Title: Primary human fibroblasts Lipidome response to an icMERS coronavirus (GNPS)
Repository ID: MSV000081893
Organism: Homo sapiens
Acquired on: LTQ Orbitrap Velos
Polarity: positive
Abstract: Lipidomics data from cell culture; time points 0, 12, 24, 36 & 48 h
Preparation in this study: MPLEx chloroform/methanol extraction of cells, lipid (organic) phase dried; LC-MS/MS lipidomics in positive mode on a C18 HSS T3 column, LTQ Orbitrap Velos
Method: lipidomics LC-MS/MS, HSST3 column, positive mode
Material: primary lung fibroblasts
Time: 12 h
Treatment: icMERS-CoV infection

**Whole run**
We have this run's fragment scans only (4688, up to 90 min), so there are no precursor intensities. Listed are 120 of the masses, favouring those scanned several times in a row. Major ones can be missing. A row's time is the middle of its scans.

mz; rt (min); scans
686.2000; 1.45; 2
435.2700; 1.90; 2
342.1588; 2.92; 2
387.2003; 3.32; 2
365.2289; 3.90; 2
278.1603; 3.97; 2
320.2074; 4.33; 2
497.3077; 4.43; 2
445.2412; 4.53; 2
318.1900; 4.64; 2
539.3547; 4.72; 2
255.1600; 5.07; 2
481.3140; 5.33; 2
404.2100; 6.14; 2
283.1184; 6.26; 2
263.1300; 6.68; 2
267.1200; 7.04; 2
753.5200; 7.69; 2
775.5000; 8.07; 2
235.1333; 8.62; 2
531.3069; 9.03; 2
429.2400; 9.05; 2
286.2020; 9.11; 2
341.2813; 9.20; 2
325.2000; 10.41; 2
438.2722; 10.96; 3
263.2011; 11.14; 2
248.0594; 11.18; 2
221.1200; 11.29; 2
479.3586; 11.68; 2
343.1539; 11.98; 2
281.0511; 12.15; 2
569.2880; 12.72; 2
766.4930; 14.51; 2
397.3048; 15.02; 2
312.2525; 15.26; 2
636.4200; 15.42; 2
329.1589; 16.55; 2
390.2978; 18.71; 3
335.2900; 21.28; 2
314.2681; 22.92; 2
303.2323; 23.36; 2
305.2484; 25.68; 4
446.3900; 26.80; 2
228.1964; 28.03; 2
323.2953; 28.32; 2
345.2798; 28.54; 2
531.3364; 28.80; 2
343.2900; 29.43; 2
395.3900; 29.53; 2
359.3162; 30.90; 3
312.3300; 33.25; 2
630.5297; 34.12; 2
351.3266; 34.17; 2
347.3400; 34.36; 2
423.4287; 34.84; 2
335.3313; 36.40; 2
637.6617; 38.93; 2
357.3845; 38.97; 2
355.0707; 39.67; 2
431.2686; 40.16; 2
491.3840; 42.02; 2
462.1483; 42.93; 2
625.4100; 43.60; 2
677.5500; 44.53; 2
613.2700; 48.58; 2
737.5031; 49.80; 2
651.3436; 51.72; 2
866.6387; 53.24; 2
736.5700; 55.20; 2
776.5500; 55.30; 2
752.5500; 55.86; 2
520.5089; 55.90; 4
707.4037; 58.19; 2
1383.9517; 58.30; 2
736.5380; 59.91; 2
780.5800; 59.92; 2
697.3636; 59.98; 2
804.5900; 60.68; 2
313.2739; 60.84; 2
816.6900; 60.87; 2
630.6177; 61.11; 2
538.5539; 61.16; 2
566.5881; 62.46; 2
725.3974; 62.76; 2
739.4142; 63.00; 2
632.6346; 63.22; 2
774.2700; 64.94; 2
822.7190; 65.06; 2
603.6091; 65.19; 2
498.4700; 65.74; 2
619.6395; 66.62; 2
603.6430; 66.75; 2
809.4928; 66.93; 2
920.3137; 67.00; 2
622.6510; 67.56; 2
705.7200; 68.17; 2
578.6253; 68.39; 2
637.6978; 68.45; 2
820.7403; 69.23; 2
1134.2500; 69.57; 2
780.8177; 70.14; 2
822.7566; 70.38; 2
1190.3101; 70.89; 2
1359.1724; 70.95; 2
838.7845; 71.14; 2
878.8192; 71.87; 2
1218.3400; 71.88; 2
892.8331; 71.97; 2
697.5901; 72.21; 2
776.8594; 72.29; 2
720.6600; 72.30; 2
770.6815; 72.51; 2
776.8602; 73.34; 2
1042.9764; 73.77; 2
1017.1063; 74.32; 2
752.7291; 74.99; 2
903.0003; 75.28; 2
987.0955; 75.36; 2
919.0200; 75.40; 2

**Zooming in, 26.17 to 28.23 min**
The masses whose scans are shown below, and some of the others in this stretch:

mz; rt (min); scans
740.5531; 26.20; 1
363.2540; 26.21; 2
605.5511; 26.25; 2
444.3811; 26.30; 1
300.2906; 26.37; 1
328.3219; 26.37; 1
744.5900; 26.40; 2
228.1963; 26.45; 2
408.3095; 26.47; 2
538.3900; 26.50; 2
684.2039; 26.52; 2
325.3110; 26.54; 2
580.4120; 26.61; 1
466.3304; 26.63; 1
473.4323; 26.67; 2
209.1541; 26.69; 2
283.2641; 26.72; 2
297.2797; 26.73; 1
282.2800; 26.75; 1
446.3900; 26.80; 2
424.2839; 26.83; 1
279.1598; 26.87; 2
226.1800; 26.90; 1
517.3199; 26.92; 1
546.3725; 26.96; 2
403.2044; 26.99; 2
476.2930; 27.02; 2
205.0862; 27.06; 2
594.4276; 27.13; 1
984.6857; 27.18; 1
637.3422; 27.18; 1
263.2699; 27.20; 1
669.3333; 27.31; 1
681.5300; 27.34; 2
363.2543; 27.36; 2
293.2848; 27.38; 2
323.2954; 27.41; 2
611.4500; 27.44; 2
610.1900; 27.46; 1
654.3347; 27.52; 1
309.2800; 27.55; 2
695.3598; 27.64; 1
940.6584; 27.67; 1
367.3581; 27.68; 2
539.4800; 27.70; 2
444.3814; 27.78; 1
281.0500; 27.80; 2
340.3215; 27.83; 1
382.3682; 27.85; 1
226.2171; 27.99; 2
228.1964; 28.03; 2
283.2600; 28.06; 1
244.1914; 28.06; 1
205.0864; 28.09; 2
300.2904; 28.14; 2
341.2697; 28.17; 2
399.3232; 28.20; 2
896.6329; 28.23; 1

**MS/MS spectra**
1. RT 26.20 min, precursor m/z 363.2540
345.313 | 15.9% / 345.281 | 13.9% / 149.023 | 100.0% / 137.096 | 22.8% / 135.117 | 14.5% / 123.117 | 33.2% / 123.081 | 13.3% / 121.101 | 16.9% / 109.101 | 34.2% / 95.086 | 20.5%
Likely formula C22H34O4 ([M+H]+, ion C22H35O4+). (p = 0.90).
Peaks: m/z 95.086 C7H11+; m/z 109.101 C8H13+; m/z 121.101 C9H13+; m/z 123.081 C8H11O+; m/z 123.117 C9H15+; m/z 135.117 C10H15+; m/z 137.096 C9H13O+; m/z 149.023 C8H5O3+

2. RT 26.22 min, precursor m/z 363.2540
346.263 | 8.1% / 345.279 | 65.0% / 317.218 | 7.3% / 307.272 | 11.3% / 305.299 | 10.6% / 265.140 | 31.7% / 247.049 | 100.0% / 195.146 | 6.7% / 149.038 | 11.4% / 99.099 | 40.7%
Ion formula C22H35O4+; adduct and structure open. This scan alone may not settle the call. Some main peaks are unassigned, so the spectrum may be mixed.

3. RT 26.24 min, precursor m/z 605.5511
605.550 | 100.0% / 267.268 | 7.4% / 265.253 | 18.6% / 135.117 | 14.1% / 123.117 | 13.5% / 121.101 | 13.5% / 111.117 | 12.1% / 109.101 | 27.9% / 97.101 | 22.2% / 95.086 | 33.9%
Likely formula C39H74O5 ([M+H-H2O]+, ion C39H73O4+). (p = 0.93). Class: Glycerolipids.
Peaks: m/z 95.086 C7H11+; m/z 97.101 C7H13+; m/z 109.101 C8H13+; m/z 111.117 C8H15+; m/z 121.101 C9H13+; m/z 123.117 C9H15+; m/z 135.117 C10H15+; m/z 265.253 C18H33O+; m/z 267.268 C18H35O+; m/z 605.550 precursor

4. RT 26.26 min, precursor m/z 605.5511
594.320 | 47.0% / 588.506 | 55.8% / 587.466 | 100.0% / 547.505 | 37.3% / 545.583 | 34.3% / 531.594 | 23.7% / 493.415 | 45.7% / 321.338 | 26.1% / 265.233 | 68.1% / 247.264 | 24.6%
Ion formula C39H73O4+; adduct and structure open. This scan alone may not settle the call.

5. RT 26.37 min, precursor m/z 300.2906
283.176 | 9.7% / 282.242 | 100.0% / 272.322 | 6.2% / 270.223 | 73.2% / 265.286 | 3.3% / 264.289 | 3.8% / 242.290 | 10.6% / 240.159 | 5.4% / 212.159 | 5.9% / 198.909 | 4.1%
Tentative composition C18H38NO2+. Some main peaks are unassigned, so the spectrum may be mixed.

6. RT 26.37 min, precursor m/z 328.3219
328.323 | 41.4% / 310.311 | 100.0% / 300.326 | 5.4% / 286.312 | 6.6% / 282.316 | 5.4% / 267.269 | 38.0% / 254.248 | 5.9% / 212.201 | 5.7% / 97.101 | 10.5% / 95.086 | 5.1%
Tentatively NAE 18:0, CCCCCCCCCCCCCCCCCC(=O)NCCO or a related isomer (C20H41NO2, [M+H]+). (p = 0.56).
Peaks: m/z 95.086 C7H11+; m/z 97.101 C7H13+; m/z 212.201 C13H26NO+; m/z 254.248 C16H32NO+ (C4H10O lost); m/z 267.269 C18H35O+ (C2H7NO lost); m/z 282.316 C19H40N+ (CH2O2 lost); m/z 286.312 C18H40NO+ (C2H2O lost); m/z 300.326 C19H42NO+ (CO lost); m/z 310.311 C20H40NO+ (H2O lost); m/z 328.323 precursor
Chance of each structure for C20H41NO2 [M+H]+: 17% NAE 18:0, CCCCCCCCCCCCCCCCCC(=O)NCCO; 7% N-(hydroxymethyl)-N-methyloctadecanamide, CCCCCCCCCCCCCCCCCC(=O)N(C)CO; 76% something else

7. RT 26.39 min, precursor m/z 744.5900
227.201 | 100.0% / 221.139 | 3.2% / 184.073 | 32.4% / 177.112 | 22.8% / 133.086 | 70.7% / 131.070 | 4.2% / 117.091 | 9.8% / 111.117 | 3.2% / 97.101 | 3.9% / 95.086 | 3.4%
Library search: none. Ranked ion formulas (unconfirmed): C42H83NO7P+, score 0.53. Top candidate: [M+H]+ of C42H82NO7P. Under C42H83NO7P+: fragments: 227.201 C14H27O2+, 184.073 C5H15NO4P+, 131.070 C6H11O3+, 117.091 C6H13O2+.

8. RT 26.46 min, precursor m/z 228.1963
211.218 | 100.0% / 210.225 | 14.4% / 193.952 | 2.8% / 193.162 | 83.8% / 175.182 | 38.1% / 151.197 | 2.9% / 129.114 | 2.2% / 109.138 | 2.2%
Ion formula C13H26NO2+; adduct and structure open. This scan alone may not settle the call. Some main peaks are unassigned, so the spectrum may be mixed.

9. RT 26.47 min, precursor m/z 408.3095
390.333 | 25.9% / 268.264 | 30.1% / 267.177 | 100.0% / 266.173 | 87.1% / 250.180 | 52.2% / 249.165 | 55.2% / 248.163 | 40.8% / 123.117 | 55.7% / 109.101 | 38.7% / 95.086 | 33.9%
Tentative composition C24H42NO4+. This scan alone may not settle the call. (p = 0.79).
Peaks: m/z 95.086 C7H11+; m/z 109.101 C8H13+; m/z 123.117 C9H15+; m/z 248.163 C15H22NO2+; m/z 250.180 C15H24NO2+; m/z 266.173 C15H24NO3+; m/z 268.264 C17H34NO+

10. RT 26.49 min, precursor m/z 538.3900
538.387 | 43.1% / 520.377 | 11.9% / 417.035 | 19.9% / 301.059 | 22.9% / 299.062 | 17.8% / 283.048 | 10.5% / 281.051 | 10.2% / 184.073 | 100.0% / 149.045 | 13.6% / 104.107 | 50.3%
[M+H]+ of LPC 19:0, C27H56NO7P (rule-based lipid annotation).
Peaks: m/z 104.107 C5H14NO+; m/z 184.073 C5H15NO4P+; m/z 520.377 C27H55NO6P+ (H2O lost); m/z 538.387 precursor

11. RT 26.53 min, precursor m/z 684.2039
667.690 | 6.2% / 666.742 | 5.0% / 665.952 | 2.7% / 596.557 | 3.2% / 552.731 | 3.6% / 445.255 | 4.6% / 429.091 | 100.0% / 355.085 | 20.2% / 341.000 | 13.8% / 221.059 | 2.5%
Likely siloxane background ion. This scan alone may not settle the call. (p = 0.93)

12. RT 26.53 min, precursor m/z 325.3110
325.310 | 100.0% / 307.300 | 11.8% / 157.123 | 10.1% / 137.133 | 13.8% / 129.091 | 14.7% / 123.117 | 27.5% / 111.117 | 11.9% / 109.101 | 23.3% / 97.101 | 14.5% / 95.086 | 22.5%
Likely formula C21H40O2 ([M+H]+, ion C21H41O2+). (p = 0.91).
Peaks: m/z 95.086 C7H11+; m/z 97.101 C7H13+; m/z 109.101 C8H13+; m/z 111.117 C8H15+; m/z 123.117 C9H15+; m/z 129.091 C7H13O2+; m/z 137.133 C10H17+; m/z 157.123 C9H17O2+; m/z 307.300 C21H39O+ (H2O lost); m/z 325.310 precursor

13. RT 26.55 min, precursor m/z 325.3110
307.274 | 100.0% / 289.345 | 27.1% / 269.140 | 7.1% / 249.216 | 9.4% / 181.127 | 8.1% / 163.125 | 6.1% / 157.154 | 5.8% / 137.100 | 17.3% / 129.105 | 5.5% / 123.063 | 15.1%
Ion formula C21H41O2+; adduct and structure open. This scan alone may not settle the call. Some main peaks are unassigned, so the spectrum may be mixed.

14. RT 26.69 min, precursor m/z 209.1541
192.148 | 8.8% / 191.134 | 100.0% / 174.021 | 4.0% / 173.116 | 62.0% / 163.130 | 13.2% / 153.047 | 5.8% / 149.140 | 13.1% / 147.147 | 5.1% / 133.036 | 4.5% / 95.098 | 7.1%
Ion formula C13H21O2+; adduct and structure open. This scan alone may not settle the call. Some main peaks are unassigned, so the spectrum may be mixed.

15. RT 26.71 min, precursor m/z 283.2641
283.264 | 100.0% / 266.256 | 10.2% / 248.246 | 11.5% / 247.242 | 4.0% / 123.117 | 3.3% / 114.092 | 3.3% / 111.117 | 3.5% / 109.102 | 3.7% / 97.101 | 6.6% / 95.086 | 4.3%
Likely formula C18H34O2 ([M+H]+, ion C18H35O2+). (p = 0.74).
Peaks: m/z 95.086 C7H11+; m/z 97.101 C7H13+; m/z 109.102 C8H13+; m/z 111.117 C8H15+; m/z 123.117 C9H15+; m/z 247.242 C18H31+ (2 H2O lost); m/z 283.264 precursor

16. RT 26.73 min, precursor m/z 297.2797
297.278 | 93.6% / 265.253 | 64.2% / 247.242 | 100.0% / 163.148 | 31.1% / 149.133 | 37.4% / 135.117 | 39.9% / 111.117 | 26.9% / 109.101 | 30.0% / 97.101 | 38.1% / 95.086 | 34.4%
Likely formula C19H36O2 ([M+H]+, ion C19H37O2+). (p = 0.97). Class: Fatty Acyls.
Peaks: m/z 95.086 C7H11+; m/z 97.101 C7H13+; m/z 109.101 C8H13+; m/z 111.117 C8H15+; m/z 135.117 C10H15+; m/z 149.133 C11H17+; m/z 163.148 C12H19+; m/z 247.242 C18H31+; m/z 265.253 C18H33O+ (CH4O lost); m/z 297.278 precursor

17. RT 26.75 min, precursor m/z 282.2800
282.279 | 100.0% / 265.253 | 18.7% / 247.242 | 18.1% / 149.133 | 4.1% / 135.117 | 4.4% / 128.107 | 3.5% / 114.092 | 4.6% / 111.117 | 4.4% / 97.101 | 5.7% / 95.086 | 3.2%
Lipid FA 18:1 amide (C18H35NO, [M+H]+), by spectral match. (fatty acid amide).
Peaks: m/z 95.086 C7H11+; m/z 97.101 C7H13+; m/z 111.117 C8H15+; m/z 114.092 C6H12NO+; m/z 128.107 C7H14NO+; m/z 135.117 C10H15+; m/z 149.133 C11H17+; m/z 247.242 C18H31+ (H2O + NH3 lost); m/z 265.253 C18H33O+ (NH3 lost); m/z 282.279 precursor

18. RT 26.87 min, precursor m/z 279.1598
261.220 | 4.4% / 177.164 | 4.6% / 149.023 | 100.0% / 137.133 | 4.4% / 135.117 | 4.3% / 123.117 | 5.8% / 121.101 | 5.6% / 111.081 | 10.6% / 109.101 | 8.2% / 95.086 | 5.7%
Likely formula C16H22O4 ([M+H]+, ion C16H23O4+). (p = 1.00). Class: Benzene and substituted derivatives.
Peaks: m/z 95.086 C7H11+; m/z 109.101 C8H13+; m/z 111.081 C7H11O+; m/z 121.101 C9H13+; m/z 123.117 C9H15+; m/z 135.117 C10H15+; m/z 137.133 C10H17+; m/z 149.023 C8H5O3+; m/z 177.164 C13H21+
Chance of each structure for C16H22O4 [M+H]+: 20% Dibutyl phthalate, CCCCOC(=O)c1ccccc1C(=O)OCCCC; 10% Diisobutyl phthalate, CC(C)COC(=O)c1ccccc1C(=O)OCC(C)C; 6% Octyl hydrogen phthalate, CCCCCCCCOC(=O)c1ccccc1C(=O)O; 64% something else

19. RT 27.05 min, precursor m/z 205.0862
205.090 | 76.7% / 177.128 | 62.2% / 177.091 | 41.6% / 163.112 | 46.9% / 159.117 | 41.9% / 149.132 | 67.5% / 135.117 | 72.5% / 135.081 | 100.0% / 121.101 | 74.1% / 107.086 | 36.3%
Ion formula C12H13O3+; adduct and structure open. (p = 0.94).
Peaks: m/z 107.086 C8H11+ (C4H2O3 lost); m/z 121.101 C9H13+ (C3O3 lost); m/z 135.081 C9H11O+ (C3H2O2 lost); m/z 177.091 C11H13O2+ (CO lost)

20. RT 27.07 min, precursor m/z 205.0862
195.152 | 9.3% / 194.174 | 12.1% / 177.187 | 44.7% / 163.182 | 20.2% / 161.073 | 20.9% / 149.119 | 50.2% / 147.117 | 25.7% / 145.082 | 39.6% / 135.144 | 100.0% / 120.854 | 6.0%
Ion formula C12H13O3+; adduct and structure open. This scan alone may not settle the call. Some main peaks are unassigned, so the spectrum may be mixed.

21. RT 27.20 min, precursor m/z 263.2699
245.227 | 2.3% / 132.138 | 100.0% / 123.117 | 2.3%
Tentative composition C14H35N2O2+. This scan alone may not settle the call. (p = 0.68).
Peaks: m/z 132.138 C7H18NO+

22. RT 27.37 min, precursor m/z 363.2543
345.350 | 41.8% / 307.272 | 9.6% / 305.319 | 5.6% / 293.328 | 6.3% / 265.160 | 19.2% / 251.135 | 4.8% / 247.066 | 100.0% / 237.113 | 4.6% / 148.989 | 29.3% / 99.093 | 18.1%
Ion formula C22H35O4+; adduct and structure open. This scan alone may not settle the call. Some main peaks are unassigned, so the spectrum may be mixed.

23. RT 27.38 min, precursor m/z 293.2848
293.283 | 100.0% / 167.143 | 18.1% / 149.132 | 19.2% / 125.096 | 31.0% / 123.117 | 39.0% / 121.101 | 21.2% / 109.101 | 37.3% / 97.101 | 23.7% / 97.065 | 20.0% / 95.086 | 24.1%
Ion formula C20H37O+; adduct and structure open. (p = 1.00).
Peaks: m/z 95.086 C7H11+; m/z 97.065 C6H9O+; m/z 97.101 C7H13+; m/z 109.101 C8H13+; m/z 121.101 C9H13+; m/z 123.117 C9H15+; m/z 125.096 C8H13O+; m/z 149.132 C11H17+; m/z 167.143 C11H19O+; m/z 293.283 precursor

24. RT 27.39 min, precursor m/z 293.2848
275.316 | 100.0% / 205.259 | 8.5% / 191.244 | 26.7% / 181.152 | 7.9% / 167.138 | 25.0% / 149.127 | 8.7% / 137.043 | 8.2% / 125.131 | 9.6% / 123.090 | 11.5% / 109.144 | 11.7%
Ion formula C20H37O+; adduct and structure open. This scan alone may not settle the call. Some main peaks are unassigned, so the spectrum may be mixed.

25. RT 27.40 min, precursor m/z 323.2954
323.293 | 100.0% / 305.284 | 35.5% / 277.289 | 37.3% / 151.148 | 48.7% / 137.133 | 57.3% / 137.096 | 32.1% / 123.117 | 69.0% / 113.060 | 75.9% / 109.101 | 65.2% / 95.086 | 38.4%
Likely formula C21H38O2 ([M+H]+, ion C21H39O2+). (p = 0.81).
Peaks: m/z 95.086 C7H11+; m/z 109.101 C8H13+; m/z 113.060 C6H9O2+; m/z 123.117 C9H15+; m/z 137.096 C9H13O+; m/z 137.133 C10H17+; m/z 151.148 C11H19+; m/z 277.289 C20H37+ (CH2O2 lost); m/z 305.284 C21H37O+ (H2O lost); m/z 323.293 precursor

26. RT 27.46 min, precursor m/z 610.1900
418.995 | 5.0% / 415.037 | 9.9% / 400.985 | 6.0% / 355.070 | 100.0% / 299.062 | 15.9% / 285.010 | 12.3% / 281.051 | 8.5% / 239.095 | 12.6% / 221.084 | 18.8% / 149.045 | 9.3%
Likely siloxane background ion. (p = 0.95)

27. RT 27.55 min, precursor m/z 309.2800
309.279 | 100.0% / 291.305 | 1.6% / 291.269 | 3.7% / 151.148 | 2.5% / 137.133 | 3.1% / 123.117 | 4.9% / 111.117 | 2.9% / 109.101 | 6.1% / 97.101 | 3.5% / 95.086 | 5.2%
Ion formula C20H37O2+; adduct and structure open. (p = 1.00).
Peaks: m/z 95.086 C7H11+; m/z 97.101 C7H13+; m/z 109.101 C8H13+; m/z 111.117 C8H15+; m/z 123.117 C9H15+; m/z 137.133 C10H17+; m/z 151.148 C11H19+; m/z 291.269 C20H35O+ (H2O lost); m/z 309.279 precursor

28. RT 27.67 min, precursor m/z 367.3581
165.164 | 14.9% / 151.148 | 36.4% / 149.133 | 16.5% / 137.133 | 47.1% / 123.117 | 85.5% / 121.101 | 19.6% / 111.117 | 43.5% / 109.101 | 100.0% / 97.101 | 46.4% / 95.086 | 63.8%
Tentatively the lipid FA 24:1 (C24H46O2, [M+H]+). This scan alone may not settle the call. (p = 0.65).
Peaks: m/z 95.086 C7H11+; m/z 97.101 C7H13+; m/z 109.101 C8H13+; m/z 111.117 C8H15+; m/z 121.101 C9H13+; m/z 123.117 C9H15+; m/z 137.133 C10H17+; m/z 149.133 C11H17+; m/z 151.148 C11H19+; m/z 165.164 C12H21+

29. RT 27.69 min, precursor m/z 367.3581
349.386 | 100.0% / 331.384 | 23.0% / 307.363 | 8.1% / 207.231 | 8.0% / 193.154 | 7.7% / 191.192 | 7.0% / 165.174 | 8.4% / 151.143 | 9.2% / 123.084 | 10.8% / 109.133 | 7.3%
Ion formula C24H47O2+; adduct and structure open. This scan alone may not settle the call. Some main peaks are unassigned, so the spectrum may be mixed.

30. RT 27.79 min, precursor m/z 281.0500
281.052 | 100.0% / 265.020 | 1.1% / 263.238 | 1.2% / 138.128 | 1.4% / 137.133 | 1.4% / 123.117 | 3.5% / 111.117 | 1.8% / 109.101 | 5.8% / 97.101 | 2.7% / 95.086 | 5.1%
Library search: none. Formula: undetermined. By mass alone: 95.086 C7H11+.

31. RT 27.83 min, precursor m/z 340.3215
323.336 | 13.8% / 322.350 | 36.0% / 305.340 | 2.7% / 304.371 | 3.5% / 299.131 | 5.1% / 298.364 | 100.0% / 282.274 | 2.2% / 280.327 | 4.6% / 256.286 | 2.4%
Tentative composition C21H42NO2+. This scan alone may not settle the call. Some main peaks are unassigned, so the spectrum may be mixed.

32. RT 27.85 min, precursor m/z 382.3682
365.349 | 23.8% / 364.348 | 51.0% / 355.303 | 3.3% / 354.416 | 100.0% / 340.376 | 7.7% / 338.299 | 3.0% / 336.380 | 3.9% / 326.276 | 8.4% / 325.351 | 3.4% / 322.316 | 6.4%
Tentative composition C24H48NO2+. This scan alone may not settle the call. Some main peaks are unassigned, so the spectrum may be mixed.

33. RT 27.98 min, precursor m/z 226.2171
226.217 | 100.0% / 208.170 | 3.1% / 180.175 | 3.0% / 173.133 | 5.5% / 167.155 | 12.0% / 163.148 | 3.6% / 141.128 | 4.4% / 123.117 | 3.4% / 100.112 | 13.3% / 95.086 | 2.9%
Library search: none. Formula: undetermined. Precursor loses C2H6O to 180.175. By mass alone: 123.117 C9H15+, 100.112 C6H14N+, 95.086 C7H11+.

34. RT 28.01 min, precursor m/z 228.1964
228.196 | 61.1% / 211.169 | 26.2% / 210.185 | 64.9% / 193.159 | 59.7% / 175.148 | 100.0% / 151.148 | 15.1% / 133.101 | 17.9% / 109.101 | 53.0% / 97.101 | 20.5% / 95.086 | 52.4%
Ion formula C13H26NO2+; adduct and structure open. (p = 1.00). Class: Fatty Acyls.
Peaks: m/z 95.086 C7H11+; m/z 97.101 C7H13+; m/z 109.101 C8H13+; m/z 133.101 C10H13+; m/z 151.148 C11H19+ (C2H7NO2 lost); m/z 175.148 C13H19+ (2 H2O + NH3 lost); m/z 193.159 C13H21O+ (H2O + NH3 lost); m/z 210.185 C13H24NO+ (H2O lost); m/z 211.169 C13H23O2+ (NH3 lost); m/z 228.196 precursor

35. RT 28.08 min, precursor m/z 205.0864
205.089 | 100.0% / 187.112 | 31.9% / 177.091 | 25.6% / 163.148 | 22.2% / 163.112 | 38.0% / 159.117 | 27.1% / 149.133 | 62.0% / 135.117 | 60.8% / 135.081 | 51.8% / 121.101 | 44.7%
Ion formula C12H13O3+; adduct and structure open.

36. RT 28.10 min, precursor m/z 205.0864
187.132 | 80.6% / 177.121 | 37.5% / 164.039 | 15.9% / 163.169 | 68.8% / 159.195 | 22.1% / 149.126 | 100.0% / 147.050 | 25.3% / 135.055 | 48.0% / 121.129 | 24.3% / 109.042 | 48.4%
Ion formula C12H13O3+; adduct and structure open. This scan alone may not settle the call. Some main peaks are unassigned, so the spectrum may be mixed.

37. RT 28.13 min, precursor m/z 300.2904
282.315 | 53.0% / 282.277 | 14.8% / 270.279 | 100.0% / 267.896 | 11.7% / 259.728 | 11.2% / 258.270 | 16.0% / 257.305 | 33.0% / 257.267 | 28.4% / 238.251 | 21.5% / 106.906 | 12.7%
Ion formula C18H38NO2+; adduct and structure open. This scan alone may not settle the call.

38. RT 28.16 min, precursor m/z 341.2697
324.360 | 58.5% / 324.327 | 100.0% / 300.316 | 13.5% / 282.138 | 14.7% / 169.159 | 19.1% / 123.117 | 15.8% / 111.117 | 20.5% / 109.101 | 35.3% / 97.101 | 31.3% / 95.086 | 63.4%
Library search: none. Formula: undetermined. By mass alone: 111.117 C8H15+, 109.101 C8H13+, 97.101 C7H13+, 95.086 C7H11+.

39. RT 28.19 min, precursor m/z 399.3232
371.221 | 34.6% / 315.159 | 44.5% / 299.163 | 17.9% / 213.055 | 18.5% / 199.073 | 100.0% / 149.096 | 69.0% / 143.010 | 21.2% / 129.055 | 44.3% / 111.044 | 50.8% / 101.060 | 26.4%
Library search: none. Formula: undetermined.

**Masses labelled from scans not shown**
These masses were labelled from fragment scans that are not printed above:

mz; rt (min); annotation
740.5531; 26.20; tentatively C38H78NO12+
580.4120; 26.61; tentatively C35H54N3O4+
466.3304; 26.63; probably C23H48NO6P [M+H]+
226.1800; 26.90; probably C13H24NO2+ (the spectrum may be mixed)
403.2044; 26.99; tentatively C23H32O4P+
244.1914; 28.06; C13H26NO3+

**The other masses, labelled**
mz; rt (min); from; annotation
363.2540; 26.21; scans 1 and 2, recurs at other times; probably C22H34O4 [M+H]+ (perhaps background, or a peak's tail)
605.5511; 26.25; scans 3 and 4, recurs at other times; probably C39H74O5 [M+H-H2O]+ (perhaps background, or a peak's tail)
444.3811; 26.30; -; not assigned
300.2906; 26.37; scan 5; tentatively C18H38NO2+ (the spectrum may be mixed)
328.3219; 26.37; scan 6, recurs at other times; tentatively NAE 18:0 or an isomer, C20H41NO2 [M+H]+ (perhaps background, or a peak's tail)
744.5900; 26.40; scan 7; not assigned
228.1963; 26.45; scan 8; probably C13H26NO2+ (the spectrum may be mixed)
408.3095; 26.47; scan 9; tentatively C24H42NO4+
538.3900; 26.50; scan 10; LPC 19:0, C27H56NO7P [M+H]+
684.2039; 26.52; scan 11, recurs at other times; probably a siloxane background ion (perhaps background, or a peak's tail)
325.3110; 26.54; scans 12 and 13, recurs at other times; probably C21H40O2 [M+H]+ (perhaps background, or a peak's tail)
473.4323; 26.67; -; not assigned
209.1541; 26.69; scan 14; probably C13H21O2+ (the spectrum may be mixed)
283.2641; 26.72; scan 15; probably C18H34O2 [M+H]+
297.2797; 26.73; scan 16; probably C19H36O2 [M+H]+
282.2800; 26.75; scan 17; putatively FA 18:1 amide, C18H35NO [M+H]+, usually a lab contaminant
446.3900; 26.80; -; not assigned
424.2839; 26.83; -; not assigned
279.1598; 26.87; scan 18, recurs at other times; probably C16H22O4 [M+H]+ (perhaps background, or a peak's tail)
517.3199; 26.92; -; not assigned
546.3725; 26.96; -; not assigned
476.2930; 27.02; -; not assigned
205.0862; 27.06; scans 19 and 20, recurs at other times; C12H13O3+ (perhaps background, or a peak's tail)
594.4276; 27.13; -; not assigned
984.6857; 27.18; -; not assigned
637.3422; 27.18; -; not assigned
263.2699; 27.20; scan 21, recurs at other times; tentatively C14H35N2O2+ (perhaps background, or a peak's tail)
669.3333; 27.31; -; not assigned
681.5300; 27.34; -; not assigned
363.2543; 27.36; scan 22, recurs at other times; probably C22H35O4+ (the spectrum may be mixed) (perhaps background, or a peak's tail)
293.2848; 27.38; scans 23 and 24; C20H37O+
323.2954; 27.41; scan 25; probably C21H38O2 [M+H]+
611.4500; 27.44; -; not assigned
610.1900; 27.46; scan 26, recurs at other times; probably a siloxane background ion (perhaps background, or a peak's tail)
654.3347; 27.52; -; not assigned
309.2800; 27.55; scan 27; C20H37O2+
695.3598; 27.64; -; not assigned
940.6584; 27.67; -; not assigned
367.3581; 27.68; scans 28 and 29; tentatively FA 24:1, C24H46O2 [M+H]+
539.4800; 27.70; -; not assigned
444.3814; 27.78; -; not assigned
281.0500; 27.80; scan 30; not assigned
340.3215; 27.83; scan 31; tentatively C21H42NO2+ (the spectrum may be mixed)
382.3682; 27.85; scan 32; tentatively C24H48NO2+ (the spectrum may be mixed)
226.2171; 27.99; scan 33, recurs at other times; not assigned (perhaps background, or a peak's tail)
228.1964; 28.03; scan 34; C13H26NO2+
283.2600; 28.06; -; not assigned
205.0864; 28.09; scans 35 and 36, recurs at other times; probably C12H13O3+ (perhaps background, or a peak's tail)
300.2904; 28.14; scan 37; probably C18H38NO2+
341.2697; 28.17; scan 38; not assigned
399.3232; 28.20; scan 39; not assigned
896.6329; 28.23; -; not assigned